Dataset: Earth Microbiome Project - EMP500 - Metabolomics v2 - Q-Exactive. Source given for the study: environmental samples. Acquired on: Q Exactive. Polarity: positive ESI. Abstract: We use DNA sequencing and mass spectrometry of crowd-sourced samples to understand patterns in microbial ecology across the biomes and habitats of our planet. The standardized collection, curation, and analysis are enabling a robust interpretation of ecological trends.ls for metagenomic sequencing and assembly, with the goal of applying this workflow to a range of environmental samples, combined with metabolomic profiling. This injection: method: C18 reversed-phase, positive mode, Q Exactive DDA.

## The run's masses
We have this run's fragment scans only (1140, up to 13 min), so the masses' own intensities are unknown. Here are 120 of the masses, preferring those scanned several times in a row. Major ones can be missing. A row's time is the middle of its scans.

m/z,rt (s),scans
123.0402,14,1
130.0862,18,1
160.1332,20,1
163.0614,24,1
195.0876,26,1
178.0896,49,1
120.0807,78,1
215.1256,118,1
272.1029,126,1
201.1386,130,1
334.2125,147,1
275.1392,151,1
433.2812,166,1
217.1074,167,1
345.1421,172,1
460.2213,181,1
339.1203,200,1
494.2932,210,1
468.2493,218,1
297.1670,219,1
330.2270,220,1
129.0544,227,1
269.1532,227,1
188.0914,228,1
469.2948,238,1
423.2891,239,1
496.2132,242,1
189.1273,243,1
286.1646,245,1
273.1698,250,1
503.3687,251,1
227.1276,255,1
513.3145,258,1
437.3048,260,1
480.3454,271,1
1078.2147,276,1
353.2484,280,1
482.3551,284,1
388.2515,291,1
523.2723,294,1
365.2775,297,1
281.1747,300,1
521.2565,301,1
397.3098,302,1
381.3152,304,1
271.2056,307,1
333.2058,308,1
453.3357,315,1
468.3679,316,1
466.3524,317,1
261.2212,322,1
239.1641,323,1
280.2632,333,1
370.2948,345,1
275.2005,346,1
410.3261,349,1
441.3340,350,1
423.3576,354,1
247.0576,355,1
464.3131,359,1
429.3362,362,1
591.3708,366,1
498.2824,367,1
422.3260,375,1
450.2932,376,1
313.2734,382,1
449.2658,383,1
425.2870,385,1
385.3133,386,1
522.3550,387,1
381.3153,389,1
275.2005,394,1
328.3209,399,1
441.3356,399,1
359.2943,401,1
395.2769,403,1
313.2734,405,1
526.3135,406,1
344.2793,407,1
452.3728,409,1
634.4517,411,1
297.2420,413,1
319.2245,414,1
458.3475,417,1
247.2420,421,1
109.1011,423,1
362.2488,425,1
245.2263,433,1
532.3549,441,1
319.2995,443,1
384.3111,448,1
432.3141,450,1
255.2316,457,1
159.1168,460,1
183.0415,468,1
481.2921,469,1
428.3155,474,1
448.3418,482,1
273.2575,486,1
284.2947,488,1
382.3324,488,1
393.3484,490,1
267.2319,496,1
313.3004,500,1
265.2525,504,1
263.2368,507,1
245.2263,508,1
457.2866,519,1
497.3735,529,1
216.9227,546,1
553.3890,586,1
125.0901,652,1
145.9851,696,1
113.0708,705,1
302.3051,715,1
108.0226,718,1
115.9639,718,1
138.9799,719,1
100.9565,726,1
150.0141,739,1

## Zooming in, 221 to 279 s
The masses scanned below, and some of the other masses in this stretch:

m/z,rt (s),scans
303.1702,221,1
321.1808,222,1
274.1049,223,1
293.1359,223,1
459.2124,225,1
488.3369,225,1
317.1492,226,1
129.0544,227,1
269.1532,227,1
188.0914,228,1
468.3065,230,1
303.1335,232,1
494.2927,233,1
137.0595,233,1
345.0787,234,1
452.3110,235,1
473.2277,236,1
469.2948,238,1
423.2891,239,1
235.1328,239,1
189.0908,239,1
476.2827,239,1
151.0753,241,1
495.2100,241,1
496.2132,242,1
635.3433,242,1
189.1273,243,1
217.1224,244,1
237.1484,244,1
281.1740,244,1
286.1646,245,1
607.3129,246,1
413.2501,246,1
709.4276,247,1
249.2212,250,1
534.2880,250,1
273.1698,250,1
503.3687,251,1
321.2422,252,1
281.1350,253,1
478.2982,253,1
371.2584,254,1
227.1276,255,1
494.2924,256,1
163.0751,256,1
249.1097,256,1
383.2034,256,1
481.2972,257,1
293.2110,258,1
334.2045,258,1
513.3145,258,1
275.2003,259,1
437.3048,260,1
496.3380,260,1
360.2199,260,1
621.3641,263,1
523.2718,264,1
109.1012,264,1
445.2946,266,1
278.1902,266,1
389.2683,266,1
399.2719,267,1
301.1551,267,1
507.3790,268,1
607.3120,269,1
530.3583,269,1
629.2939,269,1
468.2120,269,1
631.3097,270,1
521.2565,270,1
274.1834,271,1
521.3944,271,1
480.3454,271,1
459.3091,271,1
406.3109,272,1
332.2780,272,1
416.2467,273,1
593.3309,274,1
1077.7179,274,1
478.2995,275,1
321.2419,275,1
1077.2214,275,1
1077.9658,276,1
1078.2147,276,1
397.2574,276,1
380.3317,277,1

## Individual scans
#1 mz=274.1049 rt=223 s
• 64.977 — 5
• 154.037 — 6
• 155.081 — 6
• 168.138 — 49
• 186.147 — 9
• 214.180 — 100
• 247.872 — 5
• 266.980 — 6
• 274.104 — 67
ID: The ion is C13H17NNaO4+. Another ion of the same compound would help confirm this. Some main peaks are unassigned, so the spectrum may be mixed.

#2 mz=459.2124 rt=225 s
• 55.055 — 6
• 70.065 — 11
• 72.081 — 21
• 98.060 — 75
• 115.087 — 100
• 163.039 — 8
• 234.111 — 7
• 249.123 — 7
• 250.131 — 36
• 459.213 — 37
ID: Peaks explained: 115.087 C5H11N2O+, 98.060 C5H8NO+, 72.081 C4H10N+, 70.065 C4H8N+. Best ion formula, uncertain: C24H31N2O7+.

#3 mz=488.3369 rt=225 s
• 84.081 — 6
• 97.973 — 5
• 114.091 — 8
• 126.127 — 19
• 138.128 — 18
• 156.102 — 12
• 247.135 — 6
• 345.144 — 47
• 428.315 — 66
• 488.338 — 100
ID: Neutral losses: C2H4O2 to 428.315. Peaks explained: 428.315 C27H42NO3+, 126.127 C8H16N+. Best ion formula, uncertain: C29H46NO5+.

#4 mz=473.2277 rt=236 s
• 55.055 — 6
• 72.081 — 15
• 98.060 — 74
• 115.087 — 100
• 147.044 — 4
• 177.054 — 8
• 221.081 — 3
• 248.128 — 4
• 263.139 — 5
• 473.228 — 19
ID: Candidate ion formulas, none certain: C25H33N2O7+, score 0.60. Assuming C25H33N2O7+: fragment formulas: 115.087 C5H11N2O+, 98.060 C5H8NO+, 72.081 C4H10N+. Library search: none.

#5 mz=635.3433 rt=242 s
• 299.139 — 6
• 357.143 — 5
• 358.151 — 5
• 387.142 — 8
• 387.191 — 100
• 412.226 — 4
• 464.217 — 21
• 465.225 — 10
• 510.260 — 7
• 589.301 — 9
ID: Candidate ion formulas, none certain: C35H47N4O7+, score 0.09. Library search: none.

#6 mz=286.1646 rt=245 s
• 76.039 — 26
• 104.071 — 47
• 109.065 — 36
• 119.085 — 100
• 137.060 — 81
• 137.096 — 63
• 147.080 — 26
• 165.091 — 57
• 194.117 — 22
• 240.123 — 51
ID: Neutral losses: C2H6O to 240.123. Ion C14H24NO5+, likely [M+H]+ of C14H23NO5; structure open. Class: Carboxylic acids and derivatives.

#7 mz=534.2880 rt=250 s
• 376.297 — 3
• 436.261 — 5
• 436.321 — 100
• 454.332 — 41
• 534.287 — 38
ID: Neutral losses: SO3 to 454.332. Best ion formula, uncertain: C27H45NNaO6S+. Another ion of the same compound would help confirm this.

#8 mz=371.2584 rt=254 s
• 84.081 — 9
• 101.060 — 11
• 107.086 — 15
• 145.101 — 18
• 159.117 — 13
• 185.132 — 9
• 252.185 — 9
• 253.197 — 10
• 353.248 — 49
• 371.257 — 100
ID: Neutral losses: H2O to 353.248. Low-mass fragments fit 159.117 C12H15+, 145.101 C11H13+, 107.086 C8H11+, 101.060 C5H9O2+, 84.081 C5H10N+. Formula: undetermined. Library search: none.

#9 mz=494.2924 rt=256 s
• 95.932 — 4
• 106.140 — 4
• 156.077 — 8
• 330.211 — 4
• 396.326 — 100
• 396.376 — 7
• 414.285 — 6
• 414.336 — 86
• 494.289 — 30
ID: Neutral losses: SO3 to 414.336. Peaks explained: 414.336 C27H44NO2+, 396.326 C27H42NO+. Best ion formula, uncertain: C27H44NO5S+.

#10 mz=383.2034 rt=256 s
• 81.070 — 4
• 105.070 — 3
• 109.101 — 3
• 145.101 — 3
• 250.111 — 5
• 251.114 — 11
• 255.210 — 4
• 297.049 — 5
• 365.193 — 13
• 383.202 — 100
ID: Neutral losses: H2O to 365.193. Assigned product ions: 365.193 C18H30NaO6+, 145.101 C11H13+, 109.101 C8H13+, 105.070 C8H9+, 81.070 C6H9+. Best ion formula, uncertain: C18H32NaO7+.

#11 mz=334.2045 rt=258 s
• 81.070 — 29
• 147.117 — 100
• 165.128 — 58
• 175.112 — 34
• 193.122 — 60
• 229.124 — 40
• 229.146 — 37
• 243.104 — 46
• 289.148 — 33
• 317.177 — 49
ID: Neutral losses: NH3 to 317.177, C2H7N to 289.148. Candidate ion formulas, none certain: C16H32NO4S+, score 0.57. If right, neutral C16H31NO4S, [M+H]+. Assuming C16H32NO4S+: assigned product ions: 317.177 C16H29O4S+, 175.112 C12H15O+, 165.128 C11H17O+, 147.117 C11H15+. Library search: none.

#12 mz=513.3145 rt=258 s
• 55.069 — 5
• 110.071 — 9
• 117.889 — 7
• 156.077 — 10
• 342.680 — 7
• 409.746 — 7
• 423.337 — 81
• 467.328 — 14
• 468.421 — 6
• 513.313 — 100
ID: Low-mass fragments fit 156.077 C6H10N3O2+, 110.071 C5H8N3+. Formula: undetermined. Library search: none.

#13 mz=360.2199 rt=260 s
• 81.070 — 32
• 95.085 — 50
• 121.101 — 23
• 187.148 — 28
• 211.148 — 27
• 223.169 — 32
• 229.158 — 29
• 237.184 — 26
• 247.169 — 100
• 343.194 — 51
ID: Neutral losses: NH3 to 343.194. Assigned product ions: 343.194 C18H31O4S+, 247.169 C16H23O2+. Best ion formula, uncertain: C18H34NO4S+.

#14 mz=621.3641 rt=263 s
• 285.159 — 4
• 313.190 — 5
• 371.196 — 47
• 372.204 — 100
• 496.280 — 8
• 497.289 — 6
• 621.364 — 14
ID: Peaks explained: 496.280 C28H38N3O5+, 371.196 C21H27N2O4+. Ion C35H49N4O6+, likely [M+H]+ of C35H48N4O6; structure open. Class: Tetrapyrroles and derivatives.
Ranked candidates for C35H48N4O6 [M+H]+: CCC1=C(C)C(Cc2[nH]c(C=C3N=C(CC4NC(=O)C(C)C4CC)C(C)=C3CCC(=O)OC)c(CCC(=O)OC)c2C)NC1=O (in silico), p=0.18 | something else, p=0.82

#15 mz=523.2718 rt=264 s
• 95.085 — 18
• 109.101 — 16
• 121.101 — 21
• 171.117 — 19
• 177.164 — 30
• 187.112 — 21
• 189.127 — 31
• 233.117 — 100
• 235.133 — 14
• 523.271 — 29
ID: Candidate ion formulas, none certain: C28H43O7S+, score 0.80. If right, neutral C28H42O7S, [M+H]+. Assuming C28H43O7S+: peaks explained: 233.117 C14H17O3+, 189.127 C13H17O+, 177.164 C13H21+, 121.101 C9H13+. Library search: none.

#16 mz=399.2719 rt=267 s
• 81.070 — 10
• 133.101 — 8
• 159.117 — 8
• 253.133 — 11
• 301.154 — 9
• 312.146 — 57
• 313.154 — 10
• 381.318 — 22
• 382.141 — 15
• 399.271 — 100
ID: Best ion formula, uncertain: C20H40NaO6+. Another ion of the same compound would help confirm this.

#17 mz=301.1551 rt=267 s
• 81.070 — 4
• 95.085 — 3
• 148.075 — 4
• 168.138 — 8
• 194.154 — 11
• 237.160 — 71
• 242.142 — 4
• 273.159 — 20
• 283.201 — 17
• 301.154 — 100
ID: Neutral losses: CO to 273.159. The ion is C17H21N2O3+. This scan alone may not settle the call.

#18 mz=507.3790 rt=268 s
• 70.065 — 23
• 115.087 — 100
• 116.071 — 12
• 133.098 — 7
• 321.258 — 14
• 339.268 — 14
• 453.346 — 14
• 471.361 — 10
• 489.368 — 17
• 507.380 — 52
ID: Fragment formulas: 115.087 C5H11N2O+, 70.065 C4H8N+. Ion C29H51N2O5+, likely [M+H]+ of C29H50N2O5; structure open. Class: Steroids and steroid derivatives.
Ranked candidates for C29H50N2O5 [M+H]+: Ornithine-DCA, CC(CCC(=O)NC(CCCN)C(=O)O)C1CCC2C3CCC4CC(O)CCC4(C)C3CC(O)C12C (in silico), p=0.09 | CC(CCC(=O)NCCCC(N)C(=O)O)C1CCC2C3C(O)CC4CC(O)CCC4(C)C3CCC12C (in silico), p=0.03 | CC(CCC(=O)NCCCC(N)C(=O)O)C1CCC2C3CC(O)C4CC(O)CCC4(C)C3CCC12C (in silico), p=0.03 | something else, p=0.85

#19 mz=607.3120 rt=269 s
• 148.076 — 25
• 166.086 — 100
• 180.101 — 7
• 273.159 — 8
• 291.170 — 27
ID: Fragment formulas: 291.170 C16H23N2O3+, 273.159 C16H21N2O2+, 166.086 C9H12NO2+, 148.076 C9H10NO+. The ion is C33H43N4O7+. Class: Tetrapyrroles and derivatives.

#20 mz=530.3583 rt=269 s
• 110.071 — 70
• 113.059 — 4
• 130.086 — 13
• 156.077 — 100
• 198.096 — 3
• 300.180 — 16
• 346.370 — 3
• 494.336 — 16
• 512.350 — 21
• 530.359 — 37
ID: Neutral losses: 2 H2O to 494.336. Assigned product ions: 156.077 C6H10N3O2+, 110.071 C5H8N3+. [M+H]+ of C30H47N3O5; probably His-CDCA, CC(CCC(=O)NC(Cc1cnc[nH]1)C(=O)O)C1CCC2C3C(O)CC4CC(O)CCC4(C)C3CCC12C or a near isomer. Class: Steroids and steroid derivatives.

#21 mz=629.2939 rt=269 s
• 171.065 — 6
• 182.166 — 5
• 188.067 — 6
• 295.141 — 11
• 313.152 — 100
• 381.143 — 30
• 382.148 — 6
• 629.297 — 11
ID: Ion C33H42N4NaO7+, likely [M+Na]+ of C33H42N4O7; structure open. Class: Tetrapyrroles and derivatives.

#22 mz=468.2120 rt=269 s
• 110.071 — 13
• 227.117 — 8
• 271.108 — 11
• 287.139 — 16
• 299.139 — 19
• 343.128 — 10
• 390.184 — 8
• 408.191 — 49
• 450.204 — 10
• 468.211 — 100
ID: Assigned product ions: 408.191 C23H26N3O4+, 299.139 C17H19N2O3+, 287.139 C16H19N2O3+, 110.071 C5H8N3+. Ion C25H30N3O6+, likely [M+H]+ of C25H29N3O6; structure open. Class: Tetrapyrroles and derivatives.
Ranked candidates for C25H29N3O6 [M+H]+: CCC1=C(C)C(=Cc2[nH]c(C=C3NC(=O)C(C)=C3CCC(=O)O)c(CCC(=O)O)c2C)NC1=O (in silico), p=0.10 | CCC1=C(C)C(=O)NC1=Cc1[nH]c(C=C2NC(=O)C(C)=C2CCC(=O)O)c(CCC(=O)O)c1C (in silico), p=0.03 | something else, p=0.87

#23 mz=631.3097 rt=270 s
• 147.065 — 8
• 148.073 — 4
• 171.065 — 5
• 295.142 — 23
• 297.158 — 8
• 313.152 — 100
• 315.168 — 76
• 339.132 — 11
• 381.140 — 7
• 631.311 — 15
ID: Fragment formulas: 315.168 C16H24N2NaO3+, 313.152 C16H22N2NaO3+. Best ion formula, uncertain: C33H44N4NaO7+.

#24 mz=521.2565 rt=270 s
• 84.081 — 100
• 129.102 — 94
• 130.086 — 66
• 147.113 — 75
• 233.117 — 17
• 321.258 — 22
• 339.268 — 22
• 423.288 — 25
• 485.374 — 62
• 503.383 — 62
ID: Low-mass fragments fit 147.113 C6H15N2O2+, 130.086 C6H12NO2+, 129.102 C6H13N2O+, 84.081 C5H10N+. Formula: undetermined. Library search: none.

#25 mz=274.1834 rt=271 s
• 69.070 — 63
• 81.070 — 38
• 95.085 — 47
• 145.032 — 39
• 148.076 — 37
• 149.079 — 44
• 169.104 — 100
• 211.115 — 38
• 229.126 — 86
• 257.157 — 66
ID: Fragment formulas: 257.157 C14H25O2S+, 229.126 C12H21O2S+, 169.104 C10H17S+, 145.032 C6H9O2S+, 95.085 C7H11+, 69.070 C5H9+. The ion is C14H28NO2S+.

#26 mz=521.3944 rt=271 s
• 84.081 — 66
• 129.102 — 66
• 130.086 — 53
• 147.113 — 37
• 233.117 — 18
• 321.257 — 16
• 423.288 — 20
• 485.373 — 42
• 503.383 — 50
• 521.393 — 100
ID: Assigned ions: 130.086 C6H12NO2+, 129.102 C6H13N2O+, 84.081 C5H10N+. Ion C30H53N2O5+, likely [M+H]+ of C30H52N2O5; structure open. Class: Steroids and steroid derivatives.

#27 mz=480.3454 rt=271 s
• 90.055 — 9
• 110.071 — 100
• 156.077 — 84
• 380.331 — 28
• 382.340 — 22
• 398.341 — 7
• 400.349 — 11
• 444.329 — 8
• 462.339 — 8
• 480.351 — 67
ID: Low-mass fragments fit 156.077 C6H10N3O2+, 110.071 C5H8N3+, 90.055 C3H8NO2+. Formula: undetermined. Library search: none.

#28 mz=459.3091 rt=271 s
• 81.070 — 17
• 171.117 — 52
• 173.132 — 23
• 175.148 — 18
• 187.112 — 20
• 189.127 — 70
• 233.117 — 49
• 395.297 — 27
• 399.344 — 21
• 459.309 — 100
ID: Fragment formulas: 189.127 C13H17O+, 171.117 C13H15+. Best ion formula, uncertain: C28H43O5+.

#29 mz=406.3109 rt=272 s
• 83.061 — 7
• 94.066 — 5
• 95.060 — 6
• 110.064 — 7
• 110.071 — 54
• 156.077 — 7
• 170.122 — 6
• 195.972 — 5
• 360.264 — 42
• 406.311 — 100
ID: Low-mass fragments fit 156.077 C6H10N3O2+, 110.071 C5H8N3+, 95.060 C5H7N2+, 83.061 C4H7N2+. Formula: undetermined. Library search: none.

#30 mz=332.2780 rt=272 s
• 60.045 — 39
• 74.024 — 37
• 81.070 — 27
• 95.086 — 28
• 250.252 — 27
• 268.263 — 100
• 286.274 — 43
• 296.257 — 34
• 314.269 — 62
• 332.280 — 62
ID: Neutral losses: 2 H2O to 296.257. Assigned product ions: 314.269 C18H36NO3+, 296.257 C18H34NO2+, 286.274 C17H36NO2+, 268.263 C17H34NO+, 74.024 C2H4NO2+, 60.045 C2H6NO+. Ion C18H38NO4+, likely [M+H]+ of C18H37NO4; structure open.
Ranked candidates for C18H37NO4 [M+H]+: OCC(O)CCCCCCCCCCC1CCC(O)C(CO)N1, p=0.13 | something else, p=0.87

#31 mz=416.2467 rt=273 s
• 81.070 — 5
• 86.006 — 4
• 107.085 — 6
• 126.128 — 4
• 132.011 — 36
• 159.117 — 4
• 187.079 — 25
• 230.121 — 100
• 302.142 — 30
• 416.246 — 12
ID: Fragments: 302.142 C14H24NO4S+, 230.121 C11H20NO2S+, 132.011 C4H6NO2S+. Best formula C21H37NO5S as [M+H]+; not identified further.

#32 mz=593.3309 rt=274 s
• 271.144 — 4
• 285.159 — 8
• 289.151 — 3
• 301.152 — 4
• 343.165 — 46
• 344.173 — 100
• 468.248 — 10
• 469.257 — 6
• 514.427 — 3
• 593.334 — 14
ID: Ion C33H45N4O6+, likely [M+H]+ of C33H44N4O6; structure open. Class: Tetrapyrroles and derivatives.
Ranked candidates for C33H44N4O6 [M+H]+: CCC1=C(C)C(Cc2[nH]c(C=C3N=C(CC4NC(=O)C(C)C4CC)C(C)=C3CCC(=O)O)c(CCC(=O)O)c2C)NC1=O (in silico), p=0.16 | something else, p=0.84

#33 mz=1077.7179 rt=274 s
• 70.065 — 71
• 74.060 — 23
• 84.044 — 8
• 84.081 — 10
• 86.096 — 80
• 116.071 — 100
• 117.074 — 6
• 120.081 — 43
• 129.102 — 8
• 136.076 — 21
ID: Low-mass fragments fit 120.081 C8H10N+, 116.071 C5H10NO2+, 86.096 C5H12N+, 74.060 C3H8NO+, 70.065 C4H8N+. Formula: undetermined. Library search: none.

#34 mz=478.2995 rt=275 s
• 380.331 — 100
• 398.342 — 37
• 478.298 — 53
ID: Neutral losses: SO3 to 398.342. Best ion formula, uncertain: C27H44NO4S+. This scan alone may not settle the call.

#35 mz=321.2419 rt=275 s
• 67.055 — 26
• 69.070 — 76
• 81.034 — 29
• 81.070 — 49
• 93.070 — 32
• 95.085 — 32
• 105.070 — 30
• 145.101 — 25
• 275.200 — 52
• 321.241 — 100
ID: Neutral losses: C2H6O to 275.200. Tentatively the lipid FA 18:4;O ethyl ester (C20H32O3, [M+H]+).

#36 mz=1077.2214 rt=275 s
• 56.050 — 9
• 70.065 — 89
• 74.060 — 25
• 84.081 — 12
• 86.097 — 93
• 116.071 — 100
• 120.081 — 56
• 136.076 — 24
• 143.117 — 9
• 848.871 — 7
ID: Low-mass fragments fit 120.081 C8H10N+, 116.071 C5H10NO2+, 86.097 C5H12N+, 74.060 C3H8NO+, 70.065 C4H8N+. Formula: undetermined. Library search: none.

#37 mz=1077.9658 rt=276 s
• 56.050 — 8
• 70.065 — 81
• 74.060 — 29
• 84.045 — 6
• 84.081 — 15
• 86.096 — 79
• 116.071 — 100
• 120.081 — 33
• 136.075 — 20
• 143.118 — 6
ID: Low-mass fragments fit 120.081 C8H10N+, 116.071 C5H10NO2+, 86.096 C5H12N+, 74.060 C3H8NO+, 70.065 C4H8N+. Formula: undetermined. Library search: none.

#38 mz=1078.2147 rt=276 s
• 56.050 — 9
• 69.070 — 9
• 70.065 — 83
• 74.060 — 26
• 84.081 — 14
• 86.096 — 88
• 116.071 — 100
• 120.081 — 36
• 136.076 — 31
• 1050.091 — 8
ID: Low-mass fragments fit 136.076 C8H10NO+, 120.081 C8H10N+, 116.071 C5H10NO2+, 86.096 C5H12N+, 70.065 C4H8N+. Formula: undetermined. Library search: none.

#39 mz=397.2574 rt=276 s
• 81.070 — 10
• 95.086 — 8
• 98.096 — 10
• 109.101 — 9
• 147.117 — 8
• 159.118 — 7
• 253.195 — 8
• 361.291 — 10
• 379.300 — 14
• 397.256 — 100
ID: Best ion formula, uncertain: C22H37O6+. Another ion of the same compound would help confirm this.

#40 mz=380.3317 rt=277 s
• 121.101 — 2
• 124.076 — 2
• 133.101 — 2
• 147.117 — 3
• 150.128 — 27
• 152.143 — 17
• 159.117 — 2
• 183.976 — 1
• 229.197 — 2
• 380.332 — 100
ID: Candidate ion formulas, none certain: C27H42N+, score 0.61. Assuming C27H42N+: fragment formulas: 152.143 C10H18N+, 150.128 C10H16N+. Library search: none.

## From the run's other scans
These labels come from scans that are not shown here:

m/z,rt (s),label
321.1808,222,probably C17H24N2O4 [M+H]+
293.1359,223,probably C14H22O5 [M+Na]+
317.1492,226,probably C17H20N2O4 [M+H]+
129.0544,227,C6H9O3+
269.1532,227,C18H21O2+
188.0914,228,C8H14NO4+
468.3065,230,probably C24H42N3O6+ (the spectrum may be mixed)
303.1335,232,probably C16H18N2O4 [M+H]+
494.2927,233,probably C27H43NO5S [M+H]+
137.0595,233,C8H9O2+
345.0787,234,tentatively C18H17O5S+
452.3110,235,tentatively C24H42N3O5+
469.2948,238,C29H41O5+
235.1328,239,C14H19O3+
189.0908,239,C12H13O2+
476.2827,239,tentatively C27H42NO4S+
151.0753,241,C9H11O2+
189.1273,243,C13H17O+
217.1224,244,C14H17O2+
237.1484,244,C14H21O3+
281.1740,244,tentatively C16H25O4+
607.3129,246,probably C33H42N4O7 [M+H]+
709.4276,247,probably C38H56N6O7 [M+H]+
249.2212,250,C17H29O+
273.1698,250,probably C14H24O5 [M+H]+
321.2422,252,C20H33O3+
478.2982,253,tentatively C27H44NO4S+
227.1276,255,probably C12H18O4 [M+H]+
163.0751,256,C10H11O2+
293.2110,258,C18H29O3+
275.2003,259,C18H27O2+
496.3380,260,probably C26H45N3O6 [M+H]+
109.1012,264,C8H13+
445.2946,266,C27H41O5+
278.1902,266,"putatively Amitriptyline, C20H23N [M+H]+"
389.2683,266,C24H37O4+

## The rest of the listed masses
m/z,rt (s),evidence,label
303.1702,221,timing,probably [M+H-H2O]+ of the molecule that gives 321.1808 (C17H24N2O4)
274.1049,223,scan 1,probably C13H17NNaO4+ (the spectrum may be mixed)
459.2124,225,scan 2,tentatively C24H31N2O7+
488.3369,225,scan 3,tentatively C29H46NO5+
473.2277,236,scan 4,unknown
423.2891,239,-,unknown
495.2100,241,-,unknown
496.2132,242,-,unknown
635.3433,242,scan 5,unknown
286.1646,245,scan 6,probably C14H23NO5 [M+H]+
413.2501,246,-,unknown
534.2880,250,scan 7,tentatively C27H45NNaO6S+
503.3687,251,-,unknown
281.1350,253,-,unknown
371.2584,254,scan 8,unknown
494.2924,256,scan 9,tentatively C27H44NO5S+
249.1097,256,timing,probably [M+Na]+ of the molecule that gives 227.1276 (C12H18O4)
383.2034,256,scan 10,tentatively C18H32NaO7+
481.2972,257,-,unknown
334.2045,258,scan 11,unknown
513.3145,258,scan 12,unknown
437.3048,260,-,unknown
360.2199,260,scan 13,tentatively C18H34NO4S+
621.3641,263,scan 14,probably C35H48N4O6 [M+H]+
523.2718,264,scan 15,unknown
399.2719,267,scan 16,tentatively C20H40NaO6+
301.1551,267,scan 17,probably C17H21N2O3+
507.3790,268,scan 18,probably C29H50N2O5 [M+H]+
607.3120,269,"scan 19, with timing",probably [M+H]+ of the molecule that gives 629.2939 (C33H42N4O7)
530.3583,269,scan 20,"likely His-CDCA or an isomer, C30H47N3O5 [M+H]+"
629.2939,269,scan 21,probably C33H42N4O7 [M+Na]+
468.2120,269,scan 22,probably C25H29N3O6 [M+H]+
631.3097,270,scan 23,tentatively C33H44N4NaO7+
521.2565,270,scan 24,unknown
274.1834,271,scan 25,C14H28NO2S+
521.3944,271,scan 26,probably C30H52N2O5 [M+H]+
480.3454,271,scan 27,unknown
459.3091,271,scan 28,tentatively C28H43O5+
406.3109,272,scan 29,unknown
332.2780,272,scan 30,probably C18H37NO4 [M+H]+
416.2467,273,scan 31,probably C21H37NO5S [M+H]+
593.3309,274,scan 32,probably C33H44N4O6 [M+H]+
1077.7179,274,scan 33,unknown
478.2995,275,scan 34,tentatively C27H44NO4S+
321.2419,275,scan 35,"tentatively FA 18:4;O ethyl ester, C20H32O3 [M+H]+"
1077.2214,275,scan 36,unknown
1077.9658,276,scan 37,unknown
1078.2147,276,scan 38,unknown
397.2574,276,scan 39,tentatively C22H37O6+
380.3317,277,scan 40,unknown

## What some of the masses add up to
- At 222 s, 2 masses probably come from one molecule, C17H24N2O4: 321.1808 [M+H]+ and 303.1702 [M+H-H2O]+.
- At 255 s, 2 masses probably come from one molecule, C12H18O4: 227.1276 [M+H]+ and 249.1097 [M+Na]+.
- At 269 s, 2 masses probably come from one molecule, C33H42N4O7: 629.2939 [M+Na]+ and 607.3120 [M+H]+.